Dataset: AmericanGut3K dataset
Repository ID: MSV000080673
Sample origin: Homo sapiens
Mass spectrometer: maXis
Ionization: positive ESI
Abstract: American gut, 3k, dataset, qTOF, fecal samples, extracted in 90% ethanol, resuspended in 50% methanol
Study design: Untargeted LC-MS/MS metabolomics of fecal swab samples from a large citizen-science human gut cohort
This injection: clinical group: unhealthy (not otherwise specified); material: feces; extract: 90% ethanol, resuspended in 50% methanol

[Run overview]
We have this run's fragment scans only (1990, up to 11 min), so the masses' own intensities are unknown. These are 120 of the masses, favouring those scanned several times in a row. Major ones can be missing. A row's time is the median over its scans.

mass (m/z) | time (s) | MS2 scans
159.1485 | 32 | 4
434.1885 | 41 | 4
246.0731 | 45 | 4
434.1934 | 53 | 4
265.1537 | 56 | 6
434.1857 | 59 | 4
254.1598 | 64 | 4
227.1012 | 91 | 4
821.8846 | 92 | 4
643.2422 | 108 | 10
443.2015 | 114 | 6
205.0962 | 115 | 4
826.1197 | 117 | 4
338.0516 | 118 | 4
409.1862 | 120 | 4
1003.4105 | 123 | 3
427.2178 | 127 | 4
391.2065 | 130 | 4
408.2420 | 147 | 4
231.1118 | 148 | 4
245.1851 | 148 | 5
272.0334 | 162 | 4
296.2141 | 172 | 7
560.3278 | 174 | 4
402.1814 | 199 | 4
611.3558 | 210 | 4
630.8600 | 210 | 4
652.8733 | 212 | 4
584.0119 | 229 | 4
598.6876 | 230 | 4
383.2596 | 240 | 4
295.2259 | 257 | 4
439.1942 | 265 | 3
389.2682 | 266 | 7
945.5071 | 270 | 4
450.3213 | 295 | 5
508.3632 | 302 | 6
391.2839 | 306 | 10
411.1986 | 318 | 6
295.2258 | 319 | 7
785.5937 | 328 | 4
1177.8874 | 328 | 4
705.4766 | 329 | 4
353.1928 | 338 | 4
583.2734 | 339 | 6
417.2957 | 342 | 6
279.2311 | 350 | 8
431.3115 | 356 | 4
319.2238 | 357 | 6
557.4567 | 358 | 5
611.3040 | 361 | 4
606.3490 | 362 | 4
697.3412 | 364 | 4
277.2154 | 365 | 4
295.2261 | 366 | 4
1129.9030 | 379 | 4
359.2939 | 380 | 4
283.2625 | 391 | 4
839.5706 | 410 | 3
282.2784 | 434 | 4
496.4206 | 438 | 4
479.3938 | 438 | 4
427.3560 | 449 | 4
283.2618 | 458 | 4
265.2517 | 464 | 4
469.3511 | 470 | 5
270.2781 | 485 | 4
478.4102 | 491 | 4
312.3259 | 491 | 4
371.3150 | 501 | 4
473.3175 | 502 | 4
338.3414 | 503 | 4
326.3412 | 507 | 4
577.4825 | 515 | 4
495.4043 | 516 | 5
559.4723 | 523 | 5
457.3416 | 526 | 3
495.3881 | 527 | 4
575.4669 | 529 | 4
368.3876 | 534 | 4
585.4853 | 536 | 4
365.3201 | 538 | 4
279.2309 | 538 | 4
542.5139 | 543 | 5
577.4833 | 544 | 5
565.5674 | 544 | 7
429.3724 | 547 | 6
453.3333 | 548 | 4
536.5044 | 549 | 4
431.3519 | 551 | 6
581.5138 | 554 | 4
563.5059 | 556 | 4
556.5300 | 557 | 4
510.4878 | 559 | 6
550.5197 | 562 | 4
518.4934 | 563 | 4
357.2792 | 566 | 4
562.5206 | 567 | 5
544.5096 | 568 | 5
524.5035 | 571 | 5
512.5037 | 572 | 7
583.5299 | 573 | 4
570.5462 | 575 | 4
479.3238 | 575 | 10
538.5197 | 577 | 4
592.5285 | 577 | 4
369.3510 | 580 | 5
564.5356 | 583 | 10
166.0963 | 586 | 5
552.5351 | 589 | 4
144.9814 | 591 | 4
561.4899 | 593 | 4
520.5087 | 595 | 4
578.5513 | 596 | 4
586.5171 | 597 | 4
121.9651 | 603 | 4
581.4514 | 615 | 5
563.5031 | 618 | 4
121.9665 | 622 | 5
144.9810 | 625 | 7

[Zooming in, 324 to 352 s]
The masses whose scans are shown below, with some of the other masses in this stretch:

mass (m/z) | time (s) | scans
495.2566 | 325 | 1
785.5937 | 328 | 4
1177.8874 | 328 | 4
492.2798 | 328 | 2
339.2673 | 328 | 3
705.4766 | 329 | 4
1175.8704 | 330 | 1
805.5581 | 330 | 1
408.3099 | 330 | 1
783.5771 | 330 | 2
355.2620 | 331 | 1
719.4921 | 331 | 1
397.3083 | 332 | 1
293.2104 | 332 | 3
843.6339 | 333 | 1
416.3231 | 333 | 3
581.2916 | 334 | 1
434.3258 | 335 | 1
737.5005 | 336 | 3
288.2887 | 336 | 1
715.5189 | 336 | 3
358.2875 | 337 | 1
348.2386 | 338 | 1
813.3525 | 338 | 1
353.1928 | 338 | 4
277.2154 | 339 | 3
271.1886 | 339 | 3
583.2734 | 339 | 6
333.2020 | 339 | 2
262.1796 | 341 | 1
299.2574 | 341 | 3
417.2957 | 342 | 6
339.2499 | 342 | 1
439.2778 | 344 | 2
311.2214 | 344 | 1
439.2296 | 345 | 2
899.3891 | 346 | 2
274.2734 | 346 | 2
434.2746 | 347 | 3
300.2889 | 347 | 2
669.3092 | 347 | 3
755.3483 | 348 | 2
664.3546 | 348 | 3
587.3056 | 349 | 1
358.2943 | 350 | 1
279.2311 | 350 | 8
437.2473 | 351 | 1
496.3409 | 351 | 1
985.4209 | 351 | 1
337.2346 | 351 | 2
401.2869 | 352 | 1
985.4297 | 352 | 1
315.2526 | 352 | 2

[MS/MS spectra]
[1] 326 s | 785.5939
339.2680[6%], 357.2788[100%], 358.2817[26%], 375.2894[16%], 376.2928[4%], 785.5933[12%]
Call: Composition C48H81O8+; not identified further. Class: Steroids and steroid derivatives.
Fragment ions: 339.2680 C24H35O+; 357.2788 C24H37O2+; 375.2894 C24H39O3+; 785.5933 precursor

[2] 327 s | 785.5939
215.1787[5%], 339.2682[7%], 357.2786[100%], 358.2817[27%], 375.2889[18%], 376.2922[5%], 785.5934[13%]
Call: Composition C48H81O8+; not identified further.
Fragment ions: 215.1787 C16H23+; 339.2682 C24H35O+; 357.2786 C24H37O2+; 375.2889 C24H39O3+; 785.5934 precursor

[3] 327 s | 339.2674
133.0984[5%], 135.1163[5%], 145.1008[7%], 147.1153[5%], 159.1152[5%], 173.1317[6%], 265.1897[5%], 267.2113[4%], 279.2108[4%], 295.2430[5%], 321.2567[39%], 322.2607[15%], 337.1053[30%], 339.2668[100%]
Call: Tentative composition C24H35O+.
Fragment ions: 135.1163 C10H15+; 145.1008 C11H13+; 147.1153 C11H15+; 159.1152 C12H15+; 173.1317 C13H17+; 267.2113 C20H27+ loss of C4H8O; 279.2108 C21H27+ loss of C3H8O; 321.2567 C24H33+ loss of H2O; 339.2668 precursor

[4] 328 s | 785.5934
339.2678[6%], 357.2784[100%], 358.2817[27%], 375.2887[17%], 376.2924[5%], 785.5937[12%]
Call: Composition C48H81O8+; not identified further.
Fragment ions: 339.2678 C24H35O+; 357.2784 C24H37O2+; 375.2887 C24H39O3+; 785.5937 precursor

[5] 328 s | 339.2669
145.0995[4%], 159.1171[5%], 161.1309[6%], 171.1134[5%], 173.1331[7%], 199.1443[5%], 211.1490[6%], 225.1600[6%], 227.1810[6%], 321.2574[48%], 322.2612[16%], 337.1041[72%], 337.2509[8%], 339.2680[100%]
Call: Tentative composition C24H35O+. This scan alone may not settle the call.

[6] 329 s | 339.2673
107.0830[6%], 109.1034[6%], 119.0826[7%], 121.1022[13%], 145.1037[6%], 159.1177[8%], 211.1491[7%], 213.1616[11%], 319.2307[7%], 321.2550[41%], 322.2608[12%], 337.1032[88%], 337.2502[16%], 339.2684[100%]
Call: Tentative composition C24H35O+.

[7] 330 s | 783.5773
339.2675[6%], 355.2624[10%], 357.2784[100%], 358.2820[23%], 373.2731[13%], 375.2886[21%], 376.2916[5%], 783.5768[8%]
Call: [M+H]+ of C48H78O8; a weak lead is CC(CCC(=O)O)C1CCC2C3C(O)CC4CC(OC(=O)CCC(C)C5CCC6C7C(O)CC8CC(O)CCC8(C)C7CC(O)C56C)CCC4(C)C3CCC12C or something close to it.
Fragment ions: 339.2675 C24H35O+; 355.2624 C24H35O2+; 357.2784 C24H37O2+; 373.2731 C24H37O3+; 375.2886 C24H39O3+; 783.5768 precursor
Structure candidates for C48H78O8 [M+H]+, most likely first: 38% CC(CCC(=O)O)C1CCC2C3C(O)CC4CC(OC(=O)CCC(C)C5CCC6C7C(O)CC8CC(O)CCC8(C)C7CC(O)C56C)CCC4(C)C3CCC12C; 10% CC(CCC(=O)OC1CCC2(C)C(C1)CC(O)C1C2CC(O)C2(C)C(C(C)CCC(=O)O)CCC12)C1CCC2C3CCC4CC(O)CCC4(C)C3CC(O)C12C; 7% CC(CCC(=O)OC1CCC2(C)C(C1)CC(O)C1C2CC(O)C2(C)C(C(C)CCC(=O)O)CCC12)C1CCC2C3C(O)CC4CC(O)CCC4(C)C3CCC12C; 45% other

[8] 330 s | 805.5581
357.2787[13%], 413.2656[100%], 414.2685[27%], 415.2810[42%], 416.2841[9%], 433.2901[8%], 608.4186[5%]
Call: Elutes with scan 7, and the two masses fit one molecule, C48H78O8, as [M+H]+ there and [M+Na]+ here. [M+Na]+ of C48H78O8; a weak lead is CC(CCC(=O)O)C1CCC2C3C(O)CC4CC(OC(=O)CCC(C)C5CCC6C7C(O)CC8CC(O)CCC8(C)C7CC(O)C56C)CCC4(C)C3CCC12C or something close to it. This ion alone may not settle the call.
Fragment ions: 357.2787 C24H37O2+

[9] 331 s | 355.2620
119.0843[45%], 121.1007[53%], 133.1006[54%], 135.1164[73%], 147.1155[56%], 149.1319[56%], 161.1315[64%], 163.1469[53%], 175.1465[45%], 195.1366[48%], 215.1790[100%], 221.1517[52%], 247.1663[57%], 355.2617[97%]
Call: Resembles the [M+H-2H2O]+ spectrum of ChenoDeoxyCholic acid (CC(CCC(=O)O)C1CCC2C3C(O)CC4CC(O)CCC4(C)C3CCC12C, m/z 357.2788); the precursor differs by -H2. (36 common, 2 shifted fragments) Ion formula C24H35O2+. The link is tentative.
Fragment ions: 119.0843 C9H11+; 121.1007 C9H13+; 133.1006 C10H13+; 135.1164 C10H15+; 147.1155 C11H15+; 149.1319 C11H17+; 161.1315 C12H17+; 163.1469 C12H19+; 175.1465 C13H19+; 195.1366 C12H19O2+; 215.1790 C16H23+; 221.1517 C14H21O2+; 247.1663 C16H23O2+; 355.2617 precursor

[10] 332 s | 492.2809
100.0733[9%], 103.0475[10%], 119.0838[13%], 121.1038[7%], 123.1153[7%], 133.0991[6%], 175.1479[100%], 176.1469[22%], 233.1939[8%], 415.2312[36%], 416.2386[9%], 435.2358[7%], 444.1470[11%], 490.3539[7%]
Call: C23H42NO10+; most likely C23H38O10 as [M+NH4]+. No structure assigned. This scan alone may not settle the call.
Fragment ions: 119.0838 C9H11+; 123.1153 C9H15+; 133.0991 C10H13+; 175.1479 C13H19+; 415.2312 C21H35O8+ loss of C2H7NO2

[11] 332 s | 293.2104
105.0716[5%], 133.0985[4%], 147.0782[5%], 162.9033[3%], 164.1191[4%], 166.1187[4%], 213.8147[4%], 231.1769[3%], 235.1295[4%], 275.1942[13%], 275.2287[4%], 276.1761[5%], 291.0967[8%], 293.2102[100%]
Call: Composition C18H29O3+; not identified further. This scan alone may not settle the call.

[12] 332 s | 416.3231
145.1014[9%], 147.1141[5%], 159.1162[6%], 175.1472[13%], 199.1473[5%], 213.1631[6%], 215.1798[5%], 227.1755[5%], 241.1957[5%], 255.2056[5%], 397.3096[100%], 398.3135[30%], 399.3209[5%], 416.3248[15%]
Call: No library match. Formula candidates: C25H42N3O2+, score 0.64. If right, neutral C25H41N3O2, [M+H]+. Assuming C25H42N3O2+: assigned ions: 255.2056 C14H27N2O2+, 227.1755 C12H23N2O2+, 215.1798 C16H23+, 213.1631 C16H21+, 199.1473 C15H19+, 175.1472 C13H19+, 159.1162 C12H15+, 145.1014 C11H13+.

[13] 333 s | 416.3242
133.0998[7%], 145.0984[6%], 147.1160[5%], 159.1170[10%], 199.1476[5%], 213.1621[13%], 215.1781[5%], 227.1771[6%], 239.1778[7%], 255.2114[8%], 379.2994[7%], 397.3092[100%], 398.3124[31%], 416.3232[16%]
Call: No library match. Formula candidates: C25H42N3O2+, score 0.32. Fragments with one fitting formula: 159.1170 C12H15+, 147.1160 C11H15+.

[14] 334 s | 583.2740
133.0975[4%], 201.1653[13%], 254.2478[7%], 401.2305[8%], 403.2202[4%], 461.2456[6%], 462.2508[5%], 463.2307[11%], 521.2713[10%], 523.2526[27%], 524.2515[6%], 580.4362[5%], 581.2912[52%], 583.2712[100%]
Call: Tentative composition C27H44NaO12+. This scan alone may not settle the call.

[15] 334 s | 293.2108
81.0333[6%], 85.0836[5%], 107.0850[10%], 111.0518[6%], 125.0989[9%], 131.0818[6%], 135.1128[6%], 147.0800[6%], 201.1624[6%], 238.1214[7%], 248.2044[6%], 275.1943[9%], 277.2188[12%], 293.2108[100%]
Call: Tentative composition C18H29O3+.

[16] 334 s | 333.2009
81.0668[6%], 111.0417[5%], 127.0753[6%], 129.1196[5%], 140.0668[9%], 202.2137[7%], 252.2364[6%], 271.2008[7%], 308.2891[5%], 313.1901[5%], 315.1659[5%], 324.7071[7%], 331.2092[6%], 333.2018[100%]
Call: Tentative composition C18H30NaO4+. This ion alone may not settle the call.

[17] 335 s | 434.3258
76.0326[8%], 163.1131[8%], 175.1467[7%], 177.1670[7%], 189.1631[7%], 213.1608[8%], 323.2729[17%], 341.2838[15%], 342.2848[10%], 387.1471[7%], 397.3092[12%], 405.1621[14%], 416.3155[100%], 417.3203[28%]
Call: Composition C26H44NO4+; not identified further.
Fragment ions: 175.1467 C13H19+; 189.1631 C14H21+; 213.1608 C16H21+; 323.2729 C24H35+; 341.2838 C24H37O+ loss of C2H7NO3; 416.3155 C26H42NO3+ loss of H2O

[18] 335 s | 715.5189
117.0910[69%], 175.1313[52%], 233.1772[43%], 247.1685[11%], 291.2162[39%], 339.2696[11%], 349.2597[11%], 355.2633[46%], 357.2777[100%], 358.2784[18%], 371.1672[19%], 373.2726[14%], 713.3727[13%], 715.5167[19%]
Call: Tentative composition C36H75O13+.
Fragment ions: 117.0910 C6H13O2+; 175.1313 C9H19O3+; 247.1685 C16H23O2+; 291.2162 C15H31O5+; 355.2633 C24H35O2+; 357.2777 C24H37O2+; 371.1672 C18H27O8+; 373.2726 C24H37O3+; 715.5167 precursor

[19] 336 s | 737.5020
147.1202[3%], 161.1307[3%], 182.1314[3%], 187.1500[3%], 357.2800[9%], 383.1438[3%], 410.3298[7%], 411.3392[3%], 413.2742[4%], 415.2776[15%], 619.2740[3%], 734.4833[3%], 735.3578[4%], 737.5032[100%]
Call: Tentative composition C36H74NaO13+. This ion alone may not settle the call.

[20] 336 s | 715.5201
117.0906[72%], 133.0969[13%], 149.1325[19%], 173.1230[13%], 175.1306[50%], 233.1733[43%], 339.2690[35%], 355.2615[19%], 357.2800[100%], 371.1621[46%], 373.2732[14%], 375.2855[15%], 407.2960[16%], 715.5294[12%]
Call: Tentative composition C36H75O13+.
Fragment ions: 117.0906 C6H13O2+; 149.1325 C11H17+; 175.1306 C9H19O3+; 233.1733 C12H25O4+; 339.2690 C24H35O+; 355.2615 C24H35O2+; 373.2732 C24H37O3+; 375.2855 C24H39O3+; 407.2960 C21H43O7+
Structure candidates for C36H74O13 [M+H]+, most likely first: 45% PPG (12), CC(O)COC(C)COC(C)COC(C)COC(C)COC(C)COC(C)COC(C)COC(C)COC(C)COC(C)COC(C)CO; 11% OCCCOCCCOCCCOCCCOCCCOCCCOCCCOCCCOCCCOCCCOCCCOCCCO; 10% COCCOCCCOCCCOCCCOCCCOCCCOCCCOCCCOCCCOCCCOCCCOCCCO; 34% other

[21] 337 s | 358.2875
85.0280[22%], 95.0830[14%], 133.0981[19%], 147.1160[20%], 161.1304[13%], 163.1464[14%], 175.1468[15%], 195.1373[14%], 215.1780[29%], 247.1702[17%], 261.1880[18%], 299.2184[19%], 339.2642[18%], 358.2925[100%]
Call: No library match. No formula scored well. Fragments with one fitting formula: 147.1160 C11H15+, 85.0280 C4H5O2+.

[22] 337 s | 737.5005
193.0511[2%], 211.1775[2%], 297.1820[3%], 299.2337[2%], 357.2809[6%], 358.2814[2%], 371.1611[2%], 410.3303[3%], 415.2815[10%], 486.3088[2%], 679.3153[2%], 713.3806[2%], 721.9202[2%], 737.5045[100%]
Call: Tentative composition C36H74NaO13+. This ion alone may not settle the call.

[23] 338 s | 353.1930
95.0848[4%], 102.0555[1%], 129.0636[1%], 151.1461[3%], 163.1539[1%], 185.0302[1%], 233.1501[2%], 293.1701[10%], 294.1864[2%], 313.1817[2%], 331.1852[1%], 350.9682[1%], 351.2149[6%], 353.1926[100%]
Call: Tentative composition C17H30NaO6+.
Fragment ions: 95.0848 C7H11+; 233.1501 C13H22NaO2+; 293.1701 C15H26NaO4+ loss of C2H4O2; 353.1926 precursor

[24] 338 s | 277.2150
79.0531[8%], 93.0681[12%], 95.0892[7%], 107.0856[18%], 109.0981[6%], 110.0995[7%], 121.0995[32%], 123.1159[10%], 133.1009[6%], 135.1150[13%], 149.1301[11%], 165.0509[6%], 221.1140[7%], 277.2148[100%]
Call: Composition C18H29O2+; not identified further.
Fragment ions: 79.0531 C6H7+; 93.0681 C7H9+; 107.0856 C8H11+; 121.0995 C9H13+; 123.1159 C9H15+; 133.1009 C10H13+; 135.1150 C10H15+; 277.2148 precursor

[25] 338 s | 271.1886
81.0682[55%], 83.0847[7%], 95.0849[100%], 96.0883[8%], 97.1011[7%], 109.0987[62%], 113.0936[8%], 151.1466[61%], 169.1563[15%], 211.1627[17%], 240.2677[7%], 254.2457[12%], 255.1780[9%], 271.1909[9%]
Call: C15H27O4+; most likely C15H26O4 as [M+H]+. No structure assigned. This scan alone may not settle the call.
Fragment ions: 81.0682 C6H9+; 83.0847 C6H11+; 95.0849 C7H11+; 97.1011 C7H13+; 151.1466 C11H19+; 169.1563 C11H21O+; 271.1909 precursor

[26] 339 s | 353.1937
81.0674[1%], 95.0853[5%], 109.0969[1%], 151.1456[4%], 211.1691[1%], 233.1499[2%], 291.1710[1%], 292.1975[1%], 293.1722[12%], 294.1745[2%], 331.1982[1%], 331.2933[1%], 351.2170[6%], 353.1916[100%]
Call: C17H30NaO6+; most likely C17H30O6 as [M+Na]+. No structure assigned.
Fragment ions: 95.0853 C7H11+; 211.1691 C13H23O2+; 233.1499 C13H22NaO2+; 353.1916 precursor
Structure candidates for C17H30O6 [M+Na]+, most likely first: 11% (3,7-diacetyloxy-2,8-dimethylnonan-5-yl) acetate, CC(=O)OC(CC(OC(C)=O)C(C)C)CC(OC(C)=O)C(C)C; 11% 2,2-bis(acetyloxymethyl)nonyl acetate, CCCCCCCC(COC(C)=O)(COC(C)=O)COC(C)=O; 78% other

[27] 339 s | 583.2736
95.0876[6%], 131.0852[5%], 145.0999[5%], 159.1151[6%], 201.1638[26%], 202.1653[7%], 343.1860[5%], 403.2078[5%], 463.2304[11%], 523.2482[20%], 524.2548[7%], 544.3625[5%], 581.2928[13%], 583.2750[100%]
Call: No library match. No formula scored well. Mass differences fit C2H4O2 to 523.2482, C6H12O6 to 403.2078. Fragments with one fitting formula: 131.0852 C10H11+.

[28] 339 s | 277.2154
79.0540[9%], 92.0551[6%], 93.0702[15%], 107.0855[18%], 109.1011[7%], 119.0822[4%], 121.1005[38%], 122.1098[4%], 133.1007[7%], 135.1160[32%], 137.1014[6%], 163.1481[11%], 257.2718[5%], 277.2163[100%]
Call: Composition C18H29O2+; not identified further.
Fragment ions: 79.0540 C6H7+; 93.0702 C7H9+; 107.0855 C8H11+; 109.1011 C8H13+; 121.1005 C9H13+; 133.1007 C10H13+; 135.1160 C10H15+; 163.1481 C12H19+; 277.2163 precursor

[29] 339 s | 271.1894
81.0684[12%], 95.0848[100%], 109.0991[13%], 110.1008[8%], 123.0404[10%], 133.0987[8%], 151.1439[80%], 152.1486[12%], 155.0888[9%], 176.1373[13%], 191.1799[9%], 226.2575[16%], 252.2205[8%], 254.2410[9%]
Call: Tentative composition C15H27O4+.

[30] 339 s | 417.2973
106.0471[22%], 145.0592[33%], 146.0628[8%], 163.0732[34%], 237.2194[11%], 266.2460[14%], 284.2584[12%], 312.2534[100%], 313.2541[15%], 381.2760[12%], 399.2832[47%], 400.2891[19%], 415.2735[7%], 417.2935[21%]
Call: C21H41N2O6+; most likely C21H40N2O6 as [M+H]+. No structure assigned.
Fragment ions: 145.0592 C5H9N2O3+; 163.0732 C10H11O2+; 237.2194 C16H29O+; 266.2460 C17H32NO+; 284.2584 C17H34NO2+; 312.2534 C18H34NO3+; 399.2832 C21H39N2O5+ loss of H2O; 417.2935 precursor
Structure candidates for C21H40N2O6 [M+H]+, most likely first: 20% CCCCCCCCCCCCCC(O)CC(=O)NCC(=O)NC(CO)C(=O)O (in silico); 4% CC(C)CCCCCCCCCCC(O)CC(=O)NCC(=O)NC(CO)C(=O)O (in silico); 76% other

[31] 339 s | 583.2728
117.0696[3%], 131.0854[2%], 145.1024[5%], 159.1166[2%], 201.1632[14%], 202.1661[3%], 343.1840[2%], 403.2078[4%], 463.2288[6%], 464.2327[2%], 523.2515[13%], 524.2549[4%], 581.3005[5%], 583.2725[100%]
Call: Tentative composition C27H44NaO12+. This scan alone may not settle the call.
Fragment ions: 117.0696 C9H9+; 131.0854 C10H11+; 159.1166 C12H15+; 201.1632 C15H21+; 343.1840 C19H28NaO4+; 403.2078 C21H32NaO6+; 583.2725 precursor

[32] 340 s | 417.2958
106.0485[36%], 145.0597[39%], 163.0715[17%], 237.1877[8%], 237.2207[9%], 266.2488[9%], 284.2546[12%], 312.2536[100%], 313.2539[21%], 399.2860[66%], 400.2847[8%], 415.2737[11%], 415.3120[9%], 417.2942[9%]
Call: C21H41N2O6+; most likely C21H40N2O6 as [M+H]+. No structure assigned. Class: Carboxylic acids and derivatives.
Fragment ions: 106.0485 C3H8NO3+; 145.0597 C5H9N2O3+; 163.0715 C5H11N2O4+; 237.2207 C16H29O+; 284.2546 C17H34NO2+; 312.2536 C18H34NO3+; 399.2860 C21H39N2O5+ loss of H2O; 417.2942 precursor
Structure candidates for C21H40N2O6 [M+H]+, most likely first: 20% CCCCCCCCCCCCCC(O)CC(=O)NCC(=O)NC(CO)C(=O)O (in silico); 4% CC(C)CCCCCCCCCCC(O)CC(=O)NCC(=O)NC(CO)C(=O)O (in silico); 76% other

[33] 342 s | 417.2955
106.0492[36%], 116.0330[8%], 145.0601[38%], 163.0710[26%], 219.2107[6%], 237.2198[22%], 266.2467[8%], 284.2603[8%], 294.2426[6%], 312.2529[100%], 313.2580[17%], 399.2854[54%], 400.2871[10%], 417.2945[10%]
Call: C21H41N2O6+; most likely C21H40N2O6 as [M+H]+. No structure assigned.
Fragment ions: 106.0492 C3H8NO3+; 116.0330 C4H6NO3+; 145.0601 C5H9N2O3+; 163.0710 C5H11N2O4+; 219.2107 C16H27+; 237.2198 C16H29O+; 266.2467 C17H32NO+; 294.2426 C18H32NO2+; 312.2529 C18H34NO3+; 399.2854 C21H39N2O5+ loss of H2O; 417.2945 precursor
Structure candidates for C21H40N2O6 [M+H]+, most likely first: 20% CCCCCCCCCCCCCC(O)CC(=O)NCC(=O)NC(CO)C(=O)O (in silico); 4% CC(C)CCCCCCCCCCC(O)CC(=O)NCC(=O)NC(CO)C(=O)O (in silico); 76% other

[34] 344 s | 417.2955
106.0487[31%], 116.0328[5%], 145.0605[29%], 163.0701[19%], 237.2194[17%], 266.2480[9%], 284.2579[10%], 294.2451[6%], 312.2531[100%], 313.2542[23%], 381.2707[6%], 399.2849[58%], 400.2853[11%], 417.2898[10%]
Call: C21H41N2O6+; most likely C21H40N2O6 as [M+H]+. No structure assigned. Class: Carboxylic acids and derivatives.
Fragment ions: 106.0487 C3H8NO3+; 116.0328 C4H6NO3+; 145.0605 C5H9N2O3+; 163.0701 C5H11N2O4+; 237.2194 C16H29O+; 266.2480 C17H32NO+; 284.2579 C17H34NO2+; 312.2531 C18H34NO3+; 381.2707 C21H37N2O4+ loss of 2 H2O; 399.2849 C21H39N2O5+ loss of H2O; 417.2898 precursor
Structure candidates for C21H40N2O6 [M+H]+, most likely first: 20% CCCCCCCCCCCCCC(O)CC(=O)NCC(=O)NC(CO)C(=O)O (in silico); 4% CC(C)CCCCCCCCCCC(O)CC(=O)NCC(=O)NC(CO)C(=O)O (in silico); 76% other

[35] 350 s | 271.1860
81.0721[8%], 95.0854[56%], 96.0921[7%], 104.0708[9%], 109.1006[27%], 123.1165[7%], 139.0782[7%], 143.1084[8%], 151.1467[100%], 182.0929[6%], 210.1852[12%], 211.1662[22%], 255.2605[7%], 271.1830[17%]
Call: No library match. No formula scored well.

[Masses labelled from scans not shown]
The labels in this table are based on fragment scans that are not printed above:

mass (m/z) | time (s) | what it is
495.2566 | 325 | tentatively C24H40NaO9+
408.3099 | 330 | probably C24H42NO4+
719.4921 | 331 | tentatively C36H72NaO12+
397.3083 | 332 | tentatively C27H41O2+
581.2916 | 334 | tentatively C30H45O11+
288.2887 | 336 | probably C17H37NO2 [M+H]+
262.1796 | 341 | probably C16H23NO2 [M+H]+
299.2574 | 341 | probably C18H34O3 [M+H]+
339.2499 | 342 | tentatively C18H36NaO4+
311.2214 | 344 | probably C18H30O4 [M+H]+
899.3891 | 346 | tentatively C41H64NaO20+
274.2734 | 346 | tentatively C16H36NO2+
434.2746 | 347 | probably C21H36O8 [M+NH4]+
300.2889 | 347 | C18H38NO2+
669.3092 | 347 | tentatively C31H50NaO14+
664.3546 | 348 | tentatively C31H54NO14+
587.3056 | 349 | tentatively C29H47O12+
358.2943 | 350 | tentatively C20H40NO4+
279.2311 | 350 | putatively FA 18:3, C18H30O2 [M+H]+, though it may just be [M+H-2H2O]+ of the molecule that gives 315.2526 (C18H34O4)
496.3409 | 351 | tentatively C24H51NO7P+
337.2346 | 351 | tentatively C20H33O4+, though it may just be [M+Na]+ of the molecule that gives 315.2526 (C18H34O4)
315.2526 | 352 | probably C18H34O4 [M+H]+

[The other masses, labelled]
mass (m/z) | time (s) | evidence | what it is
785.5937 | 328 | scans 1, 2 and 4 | C48H81O8+
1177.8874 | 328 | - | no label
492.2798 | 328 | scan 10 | probably C23H38O10 [M+NH4]+
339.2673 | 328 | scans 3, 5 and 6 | tentatively C24H35O+
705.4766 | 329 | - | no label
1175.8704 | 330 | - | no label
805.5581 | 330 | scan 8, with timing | probably [M+Na]+ of the molecule that gives 783.5771 (C48H78O8)
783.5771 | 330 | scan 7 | tentatively CC(CCC(=O)O)C1CCC2C3C(O)CC4CC(OC(=O)CCC(C)C5CCC6C7C(O)CC8CC(O)CCC8(C)C7CC(O)C56C)CCC4(C)C3CCC12C or an isomer, C48H78O8 [M+H]+
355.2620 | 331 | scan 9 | C24H35O2+
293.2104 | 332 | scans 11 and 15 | probably C18H29O3+
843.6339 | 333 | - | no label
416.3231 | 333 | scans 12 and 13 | no label
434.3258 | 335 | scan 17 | C26H44NO4+
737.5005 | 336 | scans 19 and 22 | tentatively C36H74NaO13+
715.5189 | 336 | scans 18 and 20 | tentatively C36H75O13+
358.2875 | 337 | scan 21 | no label
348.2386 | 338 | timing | probably [M+NH4]+ of the molecule that gives 353.1928 (C17H30O6)
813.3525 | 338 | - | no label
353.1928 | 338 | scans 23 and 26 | probably C17H30O6 [M+Na]+
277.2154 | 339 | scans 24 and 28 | C18H29O2+
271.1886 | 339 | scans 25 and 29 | probably C15H26O4 [M+H]+
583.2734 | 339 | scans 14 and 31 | tentatively C27H44NaO12+
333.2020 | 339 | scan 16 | tentatively C18H30NaO4+
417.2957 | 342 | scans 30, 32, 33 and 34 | probably C21H40N2O6 [M+H]+
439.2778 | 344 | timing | probably [M+Na]+ of the molecule that gives 417.2957 (C21H40N2O6)
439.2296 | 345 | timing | probably [M+Na]+ of the molecule that gives 434.2746 (C21H36O8)
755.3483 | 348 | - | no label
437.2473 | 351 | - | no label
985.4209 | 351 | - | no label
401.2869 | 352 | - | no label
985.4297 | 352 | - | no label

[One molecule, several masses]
- At 330 s, 2 masses probably come from one molecule, tentatively CC(CCC(=O)O)C1CCC2C3C(O)CC4CC(OC(=O)CCC(C)C5CCC6C7C(O)CC8CC(O)CCC8(C)C7CC(O)C56C)CCC4(C)C3CCC12C or an isomer (C48H78O8): 783.5771 [M+H]+ and 805.5581 [M+Na]+.
- At 338 s, 2 masses probably come from one molecule, C17H30O6: 353.1928 [M+Na]+ and 348.2386 [M+NH4]+.
- At 342 s, 2 masses probably come from one molecule, C21H40N2O6: 417.2957 [M+H]+ and 439.2778 [M+Na]+.
- At 347 s, 2 masses probably come from one molecule, C21H36O8: 434.2746 [M+NH4]+ and 439.2296 [M+Na]+.